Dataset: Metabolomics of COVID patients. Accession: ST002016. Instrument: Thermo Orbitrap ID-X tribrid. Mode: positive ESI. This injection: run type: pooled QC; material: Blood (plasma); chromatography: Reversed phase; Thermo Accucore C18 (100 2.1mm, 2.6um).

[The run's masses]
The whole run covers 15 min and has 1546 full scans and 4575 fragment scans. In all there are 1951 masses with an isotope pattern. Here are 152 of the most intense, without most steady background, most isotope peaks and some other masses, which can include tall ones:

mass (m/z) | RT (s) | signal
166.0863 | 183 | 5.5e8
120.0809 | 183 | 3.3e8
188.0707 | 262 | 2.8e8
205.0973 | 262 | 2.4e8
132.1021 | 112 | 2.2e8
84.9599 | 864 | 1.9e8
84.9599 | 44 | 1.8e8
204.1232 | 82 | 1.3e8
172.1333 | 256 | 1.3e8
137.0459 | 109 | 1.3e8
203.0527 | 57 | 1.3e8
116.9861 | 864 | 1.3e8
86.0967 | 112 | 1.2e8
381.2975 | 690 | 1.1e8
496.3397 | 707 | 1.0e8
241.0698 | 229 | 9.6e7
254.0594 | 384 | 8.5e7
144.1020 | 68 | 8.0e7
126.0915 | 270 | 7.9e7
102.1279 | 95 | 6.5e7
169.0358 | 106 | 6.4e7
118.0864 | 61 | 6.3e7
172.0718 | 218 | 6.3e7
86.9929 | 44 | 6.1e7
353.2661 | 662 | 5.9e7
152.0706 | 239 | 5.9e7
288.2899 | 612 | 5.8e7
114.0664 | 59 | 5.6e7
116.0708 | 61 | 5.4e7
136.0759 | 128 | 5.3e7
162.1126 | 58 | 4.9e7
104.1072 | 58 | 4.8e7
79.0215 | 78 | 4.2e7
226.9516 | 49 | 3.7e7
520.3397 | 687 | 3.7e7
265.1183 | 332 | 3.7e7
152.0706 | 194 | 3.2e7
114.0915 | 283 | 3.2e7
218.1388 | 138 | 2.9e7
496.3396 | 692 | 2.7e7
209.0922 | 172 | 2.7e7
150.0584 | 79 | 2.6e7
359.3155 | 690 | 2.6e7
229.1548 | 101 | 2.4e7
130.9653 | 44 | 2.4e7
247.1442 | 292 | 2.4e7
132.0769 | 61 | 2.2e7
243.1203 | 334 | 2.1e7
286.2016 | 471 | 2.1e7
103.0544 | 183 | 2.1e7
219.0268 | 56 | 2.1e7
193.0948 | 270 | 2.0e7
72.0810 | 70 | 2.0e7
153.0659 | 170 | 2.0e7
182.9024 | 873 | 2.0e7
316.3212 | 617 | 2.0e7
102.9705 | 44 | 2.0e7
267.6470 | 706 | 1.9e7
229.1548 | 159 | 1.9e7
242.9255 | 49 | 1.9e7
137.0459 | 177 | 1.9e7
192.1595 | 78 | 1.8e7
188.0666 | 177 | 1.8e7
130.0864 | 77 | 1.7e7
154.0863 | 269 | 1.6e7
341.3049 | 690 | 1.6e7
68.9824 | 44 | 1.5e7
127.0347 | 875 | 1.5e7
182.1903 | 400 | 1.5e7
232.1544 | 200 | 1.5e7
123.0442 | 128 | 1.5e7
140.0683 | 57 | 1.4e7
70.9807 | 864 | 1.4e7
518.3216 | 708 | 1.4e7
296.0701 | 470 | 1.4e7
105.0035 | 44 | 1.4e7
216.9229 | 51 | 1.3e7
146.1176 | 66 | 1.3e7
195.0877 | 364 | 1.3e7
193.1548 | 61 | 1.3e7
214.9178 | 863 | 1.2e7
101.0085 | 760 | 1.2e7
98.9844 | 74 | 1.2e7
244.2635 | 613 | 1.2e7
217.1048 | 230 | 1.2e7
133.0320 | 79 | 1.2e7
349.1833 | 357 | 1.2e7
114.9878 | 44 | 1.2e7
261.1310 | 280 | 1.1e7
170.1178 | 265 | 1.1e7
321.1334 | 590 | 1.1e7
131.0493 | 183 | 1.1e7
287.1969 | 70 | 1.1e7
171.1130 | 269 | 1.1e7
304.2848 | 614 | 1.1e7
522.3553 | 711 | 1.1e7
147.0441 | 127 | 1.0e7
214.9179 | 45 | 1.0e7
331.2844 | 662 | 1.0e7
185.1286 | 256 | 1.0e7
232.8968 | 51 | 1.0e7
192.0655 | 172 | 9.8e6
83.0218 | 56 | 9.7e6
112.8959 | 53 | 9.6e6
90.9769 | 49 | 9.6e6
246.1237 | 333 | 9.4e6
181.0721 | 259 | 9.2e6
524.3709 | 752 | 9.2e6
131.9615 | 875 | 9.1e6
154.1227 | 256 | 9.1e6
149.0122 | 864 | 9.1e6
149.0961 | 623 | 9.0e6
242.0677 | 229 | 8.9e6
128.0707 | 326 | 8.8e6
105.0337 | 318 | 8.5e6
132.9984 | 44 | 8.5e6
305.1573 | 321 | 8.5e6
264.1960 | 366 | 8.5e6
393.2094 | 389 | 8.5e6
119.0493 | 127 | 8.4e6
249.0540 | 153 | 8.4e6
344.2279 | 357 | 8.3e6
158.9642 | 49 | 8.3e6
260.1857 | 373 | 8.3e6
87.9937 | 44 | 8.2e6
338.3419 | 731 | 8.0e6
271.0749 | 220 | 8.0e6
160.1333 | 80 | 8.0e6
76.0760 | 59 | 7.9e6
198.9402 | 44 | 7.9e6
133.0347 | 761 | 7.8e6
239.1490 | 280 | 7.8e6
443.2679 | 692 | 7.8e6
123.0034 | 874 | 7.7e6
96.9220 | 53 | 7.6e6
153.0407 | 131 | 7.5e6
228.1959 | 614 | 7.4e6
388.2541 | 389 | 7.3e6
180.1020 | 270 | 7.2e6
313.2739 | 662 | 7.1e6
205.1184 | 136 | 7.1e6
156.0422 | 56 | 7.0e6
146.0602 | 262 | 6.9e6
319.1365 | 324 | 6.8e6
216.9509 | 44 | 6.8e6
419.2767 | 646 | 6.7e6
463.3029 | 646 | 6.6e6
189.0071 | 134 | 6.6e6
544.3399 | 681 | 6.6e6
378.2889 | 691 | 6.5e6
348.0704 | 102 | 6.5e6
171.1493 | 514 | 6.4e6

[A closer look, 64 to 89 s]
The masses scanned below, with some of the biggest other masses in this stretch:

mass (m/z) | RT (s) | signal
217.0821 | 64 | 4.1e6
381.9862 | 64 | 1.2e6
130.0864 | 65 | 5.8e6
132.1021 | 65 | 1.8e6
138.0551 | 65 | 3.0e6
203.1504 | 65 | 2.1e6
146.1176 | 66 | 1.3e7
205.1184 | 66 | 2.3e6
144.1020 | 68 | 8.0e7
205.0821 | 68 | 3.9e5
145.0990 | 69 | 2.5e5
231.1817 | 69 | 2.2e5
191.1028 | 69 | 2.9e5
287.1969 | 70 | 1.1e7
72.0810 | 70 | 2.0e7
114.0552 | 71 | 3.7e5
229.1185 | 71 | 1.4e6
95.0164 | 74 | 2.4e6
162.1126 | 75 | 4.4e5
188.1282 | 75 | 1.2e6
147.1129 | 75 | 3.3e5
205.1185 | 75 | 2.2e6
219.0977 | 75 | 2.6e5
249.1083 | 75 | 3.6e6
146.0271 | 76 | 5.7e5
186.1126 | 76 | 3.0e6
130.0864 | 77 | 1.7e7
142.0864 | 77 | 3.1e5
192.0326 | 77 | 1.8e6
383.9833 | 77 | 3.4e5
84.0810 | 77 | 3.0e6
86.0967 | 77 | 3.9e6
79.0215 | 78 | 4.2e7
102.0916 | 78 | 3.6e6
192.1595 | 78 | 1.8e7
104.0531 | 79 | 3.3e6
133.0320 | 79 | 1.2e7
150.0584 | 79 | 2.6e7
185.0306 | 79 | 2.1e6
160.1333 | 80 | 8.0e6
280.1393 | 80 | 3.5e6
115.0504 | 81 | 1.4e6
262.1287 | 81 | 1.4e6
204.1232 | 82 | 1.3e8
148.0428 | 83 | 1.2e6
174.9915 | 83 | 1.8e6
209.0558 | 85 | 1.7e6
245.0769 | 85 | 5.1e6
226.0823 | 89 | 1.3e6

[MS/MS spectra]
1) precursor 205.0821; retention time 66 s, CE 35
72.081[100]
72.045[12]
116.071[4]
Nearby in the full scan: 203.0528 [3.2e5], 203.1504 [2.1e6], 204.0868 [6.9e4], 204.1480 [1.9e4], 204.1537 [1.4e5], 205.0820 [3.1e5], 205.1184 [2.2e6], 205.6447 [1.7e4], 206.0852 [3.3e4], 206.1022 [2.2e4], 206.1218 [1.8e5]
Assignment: Ion C7H13N2O5+, likely [M+H]+ of C7H12N2O5; structure open. Likely class: Carboxylic acids and derivatives. The spectrum may be mixed.
Peaks:
  72.045 = C3H6NO+
  72.081 = C4H10N+
  116.071 = C5H10NO2+ loss of C2H3NO3

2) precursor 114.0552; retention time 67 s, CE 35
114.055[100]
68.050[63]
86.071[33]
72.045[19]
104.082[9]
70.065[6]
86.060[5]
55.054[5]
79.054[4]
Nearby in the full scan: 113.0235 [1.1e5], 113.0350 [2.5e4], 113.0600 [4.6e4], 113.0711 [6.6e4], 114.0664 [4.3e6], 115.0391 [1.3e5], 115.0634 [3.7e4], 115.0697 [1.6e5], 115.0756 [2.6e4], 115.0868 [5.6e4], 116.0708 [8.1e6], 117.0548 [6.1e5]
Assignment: Ion formula C5H8NO2+; adduct and structure open. Possibly formed in the source.
Peaks:
  55.054 = C4H7+ loss of CHNO2
  68.050 = C4H6N+ loss of CH2O2
  70.065 = C4H8N+ loss of CO2
  72.045 = C3H6NO+ loss of C2H2O
  86.060 = C4H8NO+ loss of CO
  114.055 = C5H8NO2+ precursor

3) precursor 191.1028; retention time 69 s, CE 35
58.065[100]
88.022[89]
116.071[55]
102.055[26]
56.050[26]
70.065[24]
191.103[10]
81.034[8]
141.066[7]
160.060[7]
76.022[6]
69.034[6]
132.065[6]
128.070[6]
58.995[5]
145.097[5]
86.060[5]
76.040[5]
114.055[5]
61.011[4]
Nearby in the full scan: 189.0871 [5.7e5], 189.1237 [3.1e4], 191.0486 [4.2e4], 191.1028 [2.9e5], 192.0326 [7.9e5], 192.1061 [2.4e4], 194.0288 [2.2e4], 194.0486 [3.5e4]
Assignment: Ion formula C7H15N2O4+; adduct and structure open. Likely class: Carboxylic acids and derivatives.
Peaks:
  56.050 = C3H6N+
  58.065 = C3H8N+
  69.034 = C4H5O+
  70.065 = C4H8N+
  76.040 = C2H6NO2+
  81.034 = C5H5O+
  86.060 = C4H8NO+
  102.055 = C4H8NO2+ loss of C3H7NO2
  114.055 = C5H8NO2+ loss of C2H7NO2
  116.071 = C5H10NO2+ loss of C2H5NO2
  128.070 = C6H10NO2+ loss of CH5NO2
  132.065 = C5H10NO3+ loss of C2H5NO
  141.066 = C6H9N2O2+
  145.097 = C6H13N2O2+ loss of CH2O2
  160.060 = C6H10NO4+ loss of CH5N
  191.103 = C7H15N2O4+ precursor

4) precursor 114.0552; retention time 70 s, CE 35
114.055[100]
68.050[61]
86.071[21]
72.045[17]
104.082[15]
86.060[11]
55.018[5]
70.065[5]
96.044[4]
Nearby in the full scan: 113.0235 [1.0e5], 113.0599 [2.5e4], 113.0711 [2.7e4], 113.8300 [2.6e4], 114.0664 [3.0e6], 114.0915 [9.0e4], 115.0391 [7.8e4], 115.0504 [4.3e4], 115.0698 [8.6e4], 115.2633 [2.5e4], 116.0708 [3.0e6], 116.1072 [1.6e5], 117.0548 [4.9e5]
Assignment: Ion formula C5H8NO2+; adduct and structure open. Likely class: Carboxylic acids and derivatives. Possibly formed in the source.
Peaks:
  55.018 = C3H3O+ loss of C2H5NO
  68.050 = C4H6N+ loss of CH2O2
  70.065 = C4H8N+ loss of CO2
  72.045 = C3H6NO+ loss of C2H2O
  86.060 = C4H8NO+ loss of CO
  96.044 = C5H6NO+ loss of H2O
  114.055 = C5H8NO2+ precursor

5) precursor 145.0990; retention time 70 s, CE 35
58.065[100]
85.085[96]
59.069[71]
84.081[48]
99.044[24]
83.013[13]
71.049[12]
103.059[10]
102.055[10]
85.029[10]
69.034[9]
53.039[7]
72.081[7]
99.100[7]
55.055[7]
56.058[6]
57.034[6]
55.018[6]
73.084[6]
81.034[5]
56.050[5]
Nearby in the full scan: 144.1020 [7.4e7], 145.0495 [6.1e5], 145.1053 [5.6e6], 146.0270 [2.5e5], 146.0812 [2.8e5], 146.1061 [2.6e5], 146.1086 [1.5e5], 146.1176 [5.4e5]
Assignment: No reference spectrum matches. Formula: undetermined. Small ions: 102.055 C4H8NO2+, 99.044 C5H7O2+, 85.029 C4H5O2+, 84.081 C5H10N+, 72.081 C4H10N+, 71.049 C4H7O+, 69.034 C4H5O+, 58.065 C3H8N+, 57.034 C3H5O+, 55.055 C4H7+, 55.018 C3H3O+, 53.039 C4H5+. Possible markers: 84.081 (lysine or pipecolate immonium). The spectrum may be mixed.

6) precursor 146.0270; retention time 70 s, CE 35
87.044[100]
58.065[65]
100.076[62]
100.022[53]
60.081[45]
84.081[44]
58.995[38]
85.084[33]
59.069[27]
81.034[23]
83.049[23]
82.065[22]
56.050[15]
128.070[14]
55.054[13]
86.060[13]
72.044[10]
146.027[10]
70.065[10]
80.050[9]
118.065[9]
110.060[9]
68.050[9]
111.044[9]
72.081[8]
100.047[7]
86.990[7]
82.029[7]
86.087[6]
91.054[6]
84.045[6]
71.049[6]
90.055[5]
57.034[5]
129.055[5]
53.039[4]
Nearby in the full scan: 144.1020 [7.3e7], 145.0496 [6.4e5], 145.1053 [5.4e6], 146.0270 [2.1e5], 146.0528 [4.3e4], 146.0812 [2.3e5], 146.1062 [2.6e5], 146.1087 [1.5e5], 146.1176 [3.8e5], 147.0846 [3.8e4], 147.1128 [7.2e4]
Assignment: Ion C5H8NO2S+, likely [M+H]+ of C5H7NO2S; structure open. Likely class: Carboxylic acids and derivatives. The spectrum may be mixed.
Peaks:
  53.039 = C4H5+ loss of CH3NO2S
  55.054 = C4H7+ loss of CHNO2S
  56.050 = C3H6N+ loss of C2H2O2S
  57.034 = C3H5O+ loss of C2H3NOS
  58.065 = C3H8N+ loss of C2O2S
  58.995 = C2H3S+ loss of C3H5NO2
  68.050 = C4H6N+ loss of CH2O2S
  70.065 = C4H8N+ loss of CO2S
  71.049 = C4H7O+ loss of CHNOS
  72.044 = C3H6NO+ loss of C2H2OS
  80.050 = C5H6N+ loss of H2O2S
  81.034 = C5H5O+ loss of H3NOS
  82.029 = C4H4NO+ loss of CH4OS
  82.065 = C5H8N+ loss of O2S
  83.049 = C5H7O+ loss of HNOS
  84.045 = C4H6NO+ loss of CH2OS
  86.060 = C4H8NO+ loss of COS
  86.990 = C3H3OS+ loss of C2H5NO
  87.044 = C4H7O2+ loss of CHNS
  100.022 = C4H6NS+ loss of CH2O2
  146.027 = C5H8NO2S+ precursor
Candidates for C5H7NO2S [M+H]+, with the chance of each:
  2-methyl-4,5-dihydro-1,3-thiazole-4-carboxylic acid, CC1=NC(C(=O)O)CS1 0.40
  2-(ethynylamino)-3-sulfanylpropanoic acid, C#CNC(CS)C(=O)O 0.03
  2-methyl-5H-1,3-thiazole-2-carboxylic acid, CC1(C(=O)O)N=CCS1 0.03
  something else 0.54

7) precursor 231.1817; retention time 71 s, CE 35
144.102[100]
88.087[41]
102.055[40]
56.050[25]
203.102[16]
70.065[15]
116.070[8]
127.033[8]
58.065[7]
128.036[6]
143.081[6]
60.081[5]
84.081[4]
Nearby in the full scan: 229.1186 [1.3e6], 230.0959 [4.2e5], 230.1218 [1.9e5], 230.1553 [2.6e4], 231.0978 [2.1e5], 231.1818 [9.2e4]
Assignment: Best ion formula, uncertain: C10H23N4O2+. Likely class: Carboxylic acids and derivatives. The spectrum may be mixed.
Peaks:
  56.050 = C3H6N+
  58.065 = C3H8N+
  60.081 = C3H10N+
  70.065 = C4H8N+
  84.081 = C5H10N+
  88.087 = C3H10N3+
  102.055 = C4H8NO2+
  116.070 = C5H10NO2+
  143.081 = C6H11N2O2+ loss of C4H12N2
  144.102 = C7H14NO2+ loss of C3H9N3
Candidates for C10H22N4O2 [M+H]+, with the chance of each:
  CCOC(=O)C(N)CCCN(C)C(N)=NC (in silico) 0.08
  CC(C)OC(=O)C(N)CCN=C(N)N(C)C 0.06
  CCCOC(=O)C(N)CCN=C(N)N(C)C 0.06
  CCOC(=O)C(N)CCCNC(=NC)NC (in silico) 0.03
  something else 0.77

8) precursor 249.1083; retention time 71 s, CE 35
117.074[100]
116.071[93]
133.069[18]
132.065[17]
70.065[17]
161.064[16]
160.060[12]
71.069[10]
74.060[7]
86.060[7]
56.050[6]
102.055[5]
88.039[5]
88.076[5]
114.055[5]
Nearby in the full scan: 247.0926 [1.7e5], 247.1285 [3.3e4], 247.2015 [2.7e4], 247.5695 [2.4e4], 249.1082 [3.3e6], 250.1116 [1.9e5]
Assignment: Ion C9H17N2O6+, likely [M+H]+ of C9H16N2O6; structure open. Likely class: Carboxylic acids and derivatives.
Peaks:
  56.050 = C3H6N+
  70.065 = C4H8N+
  74.060 = C3H8NO+
  86.060 = C4H8NO+
  88.039 = C3H6NO2+
  88.076 = C4H10NO+
  102.055 = C4H8NO2+
  114.055 = C5H8NO2+
  116.071 = C5H10NO2+
  132.065 = C5H10NO3+
  160.060 = C6H10NO4+ loss of C3H7NO2

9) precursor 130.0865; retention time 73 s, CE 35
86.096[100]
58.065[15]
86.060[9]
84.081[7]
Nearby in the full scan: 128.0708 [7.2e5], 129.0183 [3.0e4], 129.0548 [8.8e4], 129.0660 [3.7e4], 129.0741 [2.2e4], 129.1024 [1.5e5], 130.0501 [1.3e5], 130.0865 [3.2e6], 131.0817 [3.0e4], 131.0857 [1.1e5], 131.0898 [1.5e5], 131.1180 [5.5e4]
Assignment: Ion formula C6H12NO2+; adduct and structure open.
Peaks:
  58.065 = C3H8N+ loss of C3H4O2
  84.081 = C5H10N+ loss of CH2O2
  86.060 = C4H8NO+ loss of C2H4O
  86.096 = C5H12N+ loss of CO2

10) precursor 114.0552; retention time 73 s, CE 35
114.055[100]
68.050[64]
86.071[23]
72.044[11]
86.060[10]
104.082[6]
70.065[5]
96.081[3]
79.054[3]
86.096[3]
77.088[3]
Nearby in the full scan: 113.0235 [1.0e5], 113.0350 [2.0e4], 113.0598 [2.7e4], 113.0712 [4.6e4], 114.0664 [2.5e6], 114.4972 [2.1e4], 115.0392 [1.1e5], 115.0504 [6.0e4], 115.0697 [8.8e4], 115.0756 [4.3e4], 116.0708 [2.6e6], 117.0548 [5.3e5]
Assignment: Ion formula C5H8NO2+; adduct and structure open. Likely class: Carboxylic acids and derivatives. Possibly formed in the source.
Peaks:
  68.050 = C4H6N+ loss of CH2O2
  70.065 = C4H8N+ loss of CO2
  72.044 = C3H6NO+ loss of C2H2O
  86.060 = C4H8NO+ loss of CO
  114.055 = C5H8NO2+ precursor

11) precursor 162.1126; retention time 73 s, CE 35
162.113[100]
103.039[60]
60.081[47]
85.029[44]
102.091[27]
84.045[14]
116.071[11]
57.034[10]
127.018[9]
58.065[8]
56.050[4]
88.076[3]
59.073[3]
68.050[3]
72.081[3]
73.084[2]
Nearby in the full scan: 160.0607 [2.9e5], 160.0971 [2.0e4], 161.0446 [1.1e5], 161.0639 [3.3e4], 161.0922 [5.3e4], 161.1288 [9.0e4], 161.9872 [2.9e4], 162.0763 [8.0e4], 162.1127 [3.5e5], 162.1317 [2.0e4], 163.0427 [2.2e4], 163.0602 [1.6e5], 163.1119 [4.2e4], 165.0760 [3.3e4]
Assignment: Ion formula C7H16NO3+; adduct and structure open. Likely class: Organonitrogen compounds.
Peaks:
  56.050 = C3H6N+
  57.034 = C3H5O+
  58.065 = C3H8N+
  60.081 = C3H10N+
  68.050 = C4H6N+
  72.081 = C4H10N+ loss of C3H6O3
  84.045 = C4H6NO+
  85.029 = C4H5O2+
  88.076 = C4H10NO+ loss of C3H6O2
  102.091 = C5H12NO+ loss of C2H4O2
  103.039 = C4H7O3+ loss of C3H9N
  116.071 = C5H10NO2+ loss of C2H6O
  162.113 = C7H16NO3+ precursor

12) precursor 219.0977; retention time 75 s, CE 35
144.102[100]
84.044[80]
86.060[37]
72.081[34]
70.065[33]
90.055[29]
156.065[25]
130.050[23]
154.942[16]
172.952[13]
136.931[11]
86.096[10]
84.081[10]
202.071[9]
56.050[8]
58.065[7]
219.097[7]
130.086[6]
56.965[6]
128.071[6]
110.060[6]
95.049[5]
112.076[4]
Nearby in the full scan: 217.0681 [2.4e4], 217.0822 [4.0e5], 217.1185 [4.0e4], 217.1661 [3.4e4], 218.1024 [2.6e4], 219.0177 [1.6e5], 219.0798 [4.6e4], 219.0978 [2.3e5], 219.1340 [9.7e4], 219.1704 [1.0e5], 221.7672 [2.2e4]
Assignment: Ion C8H15N2O5+, likely [M+H]+ of C8H14N2O5; structure open. Likely class: Carboxylic acids and derivatives.
Peaks:
  56.050 = C3H6N+
  58.065 = C3H8N+
  70.065 = C4H8N+
  72.081 = C4H10N+
  84.044 = C4H6NO+
  84.081 = C5H10N+
  86.060 = C4H8NO+
  86.096 = C5H12N+
  90.055 = C3H8NO2+
  95.049 = C6H7O+
  110.060 = C6H8NO+
  112.076 = C6H10NO+
  128.071 = C6H10NO2+ loss of C2H5NO3
  130.050 = C5H8NO3+ loss of C3H7NO2
  130.086 = C6H12NO2+ loss of C2H3NO3
  144.102 = C7H14NO2+ loss of CHNO3
  156.065 = C7H10NO3+ loss of CH5NO2
  202.071 = C8H12NO5+ loss of NH3
  219.097 = C8H15N2O5+ precursor
Candidates for C8H14N2O5 [M+H]+, with the chance of each:
  CC(NC(=O)CCC(N)C(=O)O)C(=O)O 0.18
  something else 0.82

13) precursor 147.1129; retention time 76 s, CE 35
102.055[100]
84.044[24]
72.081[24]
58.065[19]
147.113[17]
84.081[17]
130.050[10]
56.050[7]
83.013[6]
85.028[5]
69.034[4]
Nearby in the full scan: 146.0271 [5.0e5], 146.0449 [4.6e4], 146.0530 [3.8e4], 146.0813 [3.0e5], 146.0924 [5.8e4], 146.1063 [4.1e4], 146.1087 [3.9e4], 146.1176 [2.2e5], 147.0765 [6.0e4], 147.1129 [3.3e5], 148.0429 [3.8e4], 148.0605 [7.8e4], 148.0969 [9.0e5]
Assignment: Ion formula C6H15N2O2+; adduct and structure open.
Peaks:
  56.050 = C3H6N+ loss of C3H9NO2
  58.065 = C3H8N+ loss of C3H7NO2
  69.034 = C4H5O+
  72.081 = C4H10N+ loss of C2H5NO2
  84.044 = C4H6NO+
  84.081 = C5H10N+ loss of CH5NO2
  102.055 = C4H8NO2+ loss of C2H7N
  147.113 = C6H15N2O2+ precursor

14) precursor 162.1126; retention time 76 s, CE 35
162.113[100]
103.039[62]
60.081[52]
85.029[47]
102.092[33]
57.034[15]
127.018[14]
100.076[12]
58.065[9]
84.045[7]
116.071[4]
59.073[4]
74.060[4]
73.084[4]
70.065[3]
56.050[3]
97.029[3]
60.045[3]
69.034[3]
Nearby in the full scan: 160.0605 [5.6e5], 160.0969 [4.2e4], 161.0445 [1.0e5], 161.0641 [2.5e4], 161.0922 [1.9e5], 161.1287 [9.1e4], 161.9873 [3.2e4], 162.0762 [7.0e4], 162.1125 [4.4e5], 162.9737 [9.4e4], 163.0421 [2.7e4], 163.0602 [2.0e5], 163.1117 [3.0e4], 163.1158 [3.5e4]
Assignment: Ion formula C7H16NO3+; adduct and structure open. Likely class: Organonitrogen compounds.
Peaks:
  56.050 = C3H6N+
  57.034 = C3H5O+
  58.065 = C3H8N+
  60.045 = C2H6NO+
  60.081 = C3H10N+
  69.034 = C4H5O+
  70.065 = C4H8N+ loss of C3H8O3
  74.060 = C3H8NO+ loss of C4H8O2
  84.045 = C4H6NO+
  85.029 = C4H5O2+
  100.076 = C5H10NO+ loss of C2H6O2
  102.092 = C5H12NO+ loss of C2H4O2
  103.039 = C4H7O3+ loss of C3H9N
  116.071 = C5H10NO2+ loss of C2H6O
  162.113 = C7H16NO3+ precursor

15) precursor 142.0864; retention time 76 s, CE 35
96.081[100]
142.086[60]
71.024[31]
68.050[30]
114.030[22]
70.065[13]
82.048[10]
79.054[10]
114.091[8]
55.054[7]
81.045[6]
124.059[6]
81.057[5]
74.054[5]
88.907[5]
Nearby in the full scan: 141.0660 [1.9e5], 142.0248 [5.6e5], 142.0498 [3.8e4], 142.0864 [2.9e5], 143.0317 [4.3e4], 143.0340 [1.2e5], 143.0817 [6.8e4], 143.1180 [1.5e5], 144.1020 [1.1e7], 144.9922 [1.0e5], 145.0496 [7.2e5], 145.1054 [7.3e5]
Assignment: Ion formula C7H12NO2+; adduct and structure open.
Peaks:
  55.054 = C4H7+ loss of C3H5NO2
  68.050 = C4H6N+ loss of C3H6O2
  70.065 = C4H8N+ loss of C3H4O2
  79.054 = C6H7+ loss of CH5NO2
  96.081 = C6H10N+ loss of CH2O2
  114.091 = C6H12NO+ loss of CO
  142.086 = C7H12NO2+ precursor
Candidates for C7H11NO2 [M+H]+, with the chance of each:
  1-ethenylpyrrolidine-2-carboxylic acid, C=CN1CCCC1C(=O)O 0.06
  2-azabicyclo[2.2.1]heptane-3-carboxylic acid, O=C(O)C1NC2CCC1C2 0.04
  something else 0.90

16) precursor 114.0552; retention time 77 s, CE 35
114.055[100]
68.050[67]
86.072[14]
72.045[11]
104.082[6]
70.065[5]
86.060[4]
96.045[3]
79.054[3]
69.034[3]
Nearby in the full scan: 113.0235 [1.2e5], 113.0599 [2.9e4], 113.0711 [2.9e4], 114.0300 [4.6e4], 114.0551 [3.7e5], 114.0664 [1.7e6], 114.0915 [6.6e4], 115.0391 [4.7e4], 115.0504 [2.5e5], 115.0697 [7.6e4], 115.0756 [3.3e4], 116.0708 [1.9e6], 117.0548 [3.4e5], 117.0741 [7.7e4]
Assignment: Ion formula C5H8NO2+; adduct and structure open. Likely class: Carboxylic acids and derivatives.
Peaks:
  68.050 = C4H6N+ loss of CH2O2
  69.034 = C4H5O+ loss of CH3NO
  70.065 = C4H8N+ loss of CO2
  72.045 = C3H6NO+ loss of C2H2O
  86.060 = C4H8NO+ loss of CO
  96.045 = C5H6NO+ loss of H2O
  114.055 = C5H8NO2+ precursor
Candidates, with the chance of each:
  1-Pyrroline-5-carboxylic acid, O=C(O)C1CCC=N1 as [M+H]+ 0.18
  4-hydroxyproline, O=C(O)C1CC(O)CN1 as [M+H-H2O]+ 0.05
  Propargylglycine, C#CCC(N)C(=O)O as [M+H]+ 0.04
  Acetic acid, 2-(prop-2-ynylamino)-, C#CCNCC(=O)O as [M+H]+ 0.03
  something else 0.70

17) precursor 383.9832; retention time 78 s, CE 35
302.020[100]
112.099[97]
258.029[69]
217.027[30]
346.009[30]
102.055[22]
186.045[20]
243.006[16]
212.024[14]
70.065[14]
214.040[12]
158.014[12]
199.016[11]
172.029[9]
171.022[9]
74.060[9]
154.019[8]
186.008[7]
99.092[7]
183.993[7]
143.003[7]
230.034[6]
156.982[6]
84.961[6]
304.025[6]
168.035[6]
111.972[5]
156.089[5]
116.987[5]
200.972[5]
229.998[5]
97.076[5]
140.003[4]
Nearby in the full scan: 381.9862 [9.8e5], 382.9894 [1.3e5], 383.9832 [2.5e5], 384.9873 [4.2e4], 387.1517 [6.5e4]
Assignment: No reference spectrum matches. Formula: undetermined. Small ions: 102.055 C4H8NO2+, 99.092 C5H11N2+, 74.060 C3H8NO+, 70.065 C4H8N+.

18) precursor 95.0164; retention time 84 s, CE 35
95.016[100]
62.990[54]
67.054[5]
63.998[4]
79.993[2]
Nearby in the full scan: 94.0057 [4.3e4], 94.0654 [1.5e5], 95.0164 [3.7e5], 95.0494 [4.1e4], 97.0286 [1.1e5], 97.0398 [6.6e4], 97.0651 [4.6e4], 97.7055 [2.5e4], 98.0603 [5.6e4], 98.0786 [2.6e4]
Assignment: Ion formula C2H7O2S+; adduct and structure open.
Peaks:
  62.990 = CH3OS+ loss of CH4O
  95.016 = C2H7O2S+ precursor

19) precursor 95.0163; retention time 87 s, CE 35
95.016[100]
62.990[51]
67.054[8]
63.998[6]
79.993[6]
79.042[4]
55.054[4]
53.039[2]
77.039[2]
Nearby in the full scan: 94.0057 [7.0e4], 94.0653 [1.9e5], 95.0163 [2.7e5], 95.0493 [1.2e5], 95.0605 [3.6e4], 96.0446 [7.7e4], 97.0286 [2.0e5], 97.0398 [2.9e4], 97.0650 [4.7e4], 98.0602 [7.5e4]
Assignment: Ion formula C2H7O2S+; adduct and structure open.
Peaks:
  62.990 = CH3OS+ loss of CH4O
  95.016 = C2H7O2S+ precursor

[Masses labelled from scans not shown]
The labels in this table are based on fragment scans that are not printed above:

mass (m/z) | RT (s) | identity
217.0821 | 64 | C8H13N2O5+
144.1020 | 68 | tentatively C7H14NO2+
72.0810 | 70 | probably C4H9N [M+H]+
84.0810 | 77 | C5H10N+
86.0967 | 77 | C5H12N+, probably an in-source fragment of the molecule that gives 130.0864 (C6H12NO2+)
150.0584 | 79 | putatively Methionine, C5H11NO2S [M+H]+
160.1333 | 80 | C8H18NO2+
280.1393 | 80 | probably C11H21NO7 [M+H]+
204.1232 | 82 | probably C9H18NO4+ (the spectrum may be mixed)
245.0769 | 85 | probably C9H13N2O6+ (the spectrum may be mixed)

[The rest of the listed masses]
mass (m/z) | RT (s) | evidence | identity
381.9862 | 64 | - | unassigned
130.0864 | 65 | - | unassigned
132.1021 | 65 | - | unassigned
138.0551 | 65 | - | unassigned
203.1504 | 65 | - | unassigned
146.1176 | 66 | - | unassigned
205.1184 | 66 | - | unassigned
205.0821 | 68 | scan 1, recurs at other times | probably C7H12N2O5 [M+H]+ (the spectrum may be mixed) (perhaps background, or a peak's tail)
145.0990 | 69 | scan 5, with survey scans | probably an isotope peak of 144.1020
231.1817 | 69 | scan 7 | tentatively C10H23N4O2+ (the spectrum may be mixed)
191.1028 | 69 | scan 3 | C7H15N2O4+
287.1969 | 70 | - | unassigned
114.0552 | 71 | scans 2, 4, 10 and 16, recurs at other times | C5H8NO2+ (perhaps background, or a peak's tail)
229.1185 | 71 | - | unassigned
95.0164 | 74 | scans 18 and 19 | C2H7O2S+
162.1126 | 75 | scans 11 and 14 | C7H16NO3+
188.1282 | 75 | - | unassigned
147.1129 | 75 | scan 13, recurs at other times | C6H15N2O2+ (perhaps background, or a peak's tail)
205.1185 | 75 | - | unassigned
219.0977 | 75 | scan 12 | probably C8H14N2O5 [M+H]+
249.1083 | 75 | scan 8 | probably C9H16N2O6 [M+H]+
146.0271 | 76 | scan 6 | probably C5H7NO2S [M+H]+ (the spectrum may be mixed)
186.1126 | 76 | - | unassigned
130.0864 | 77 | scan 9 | C6H12NO2+
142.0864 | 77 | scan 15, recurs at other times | C7H12NO2+ (perhaps background, or a peak's tail)
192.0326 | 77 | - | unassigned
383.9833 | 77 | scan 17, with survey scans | probably an isotope peak of 381.9862
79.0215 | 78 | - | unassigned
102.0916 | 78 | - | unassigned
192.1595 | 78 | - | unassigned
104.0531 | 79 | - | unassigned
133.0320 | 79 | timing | probably [M+H-NH3]+ of the molecule that gives 150.0584 (putatively Methionine)
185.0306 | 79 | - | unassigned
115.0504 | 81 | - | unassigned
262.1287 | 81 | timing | probably [M+H-H2O]+ of the molecule that gives 280.1393 (C11H21NO7)
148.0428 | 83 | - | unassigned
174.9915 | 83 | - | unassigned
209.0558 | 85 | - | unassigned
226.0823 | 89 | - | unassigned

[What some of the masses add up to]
- At 79 s, 2 masses probably come from one molecule, putatively Methionine (C5H11NO2S): 150.0584 [M+H]+ and 133.0320 [M+H-NH3]+.
- At 80 s, 2 masses probably come from one molecule, C11H21NO7: 280.1393 [M+H]+ and 262.1287 [M+H-H2O]+.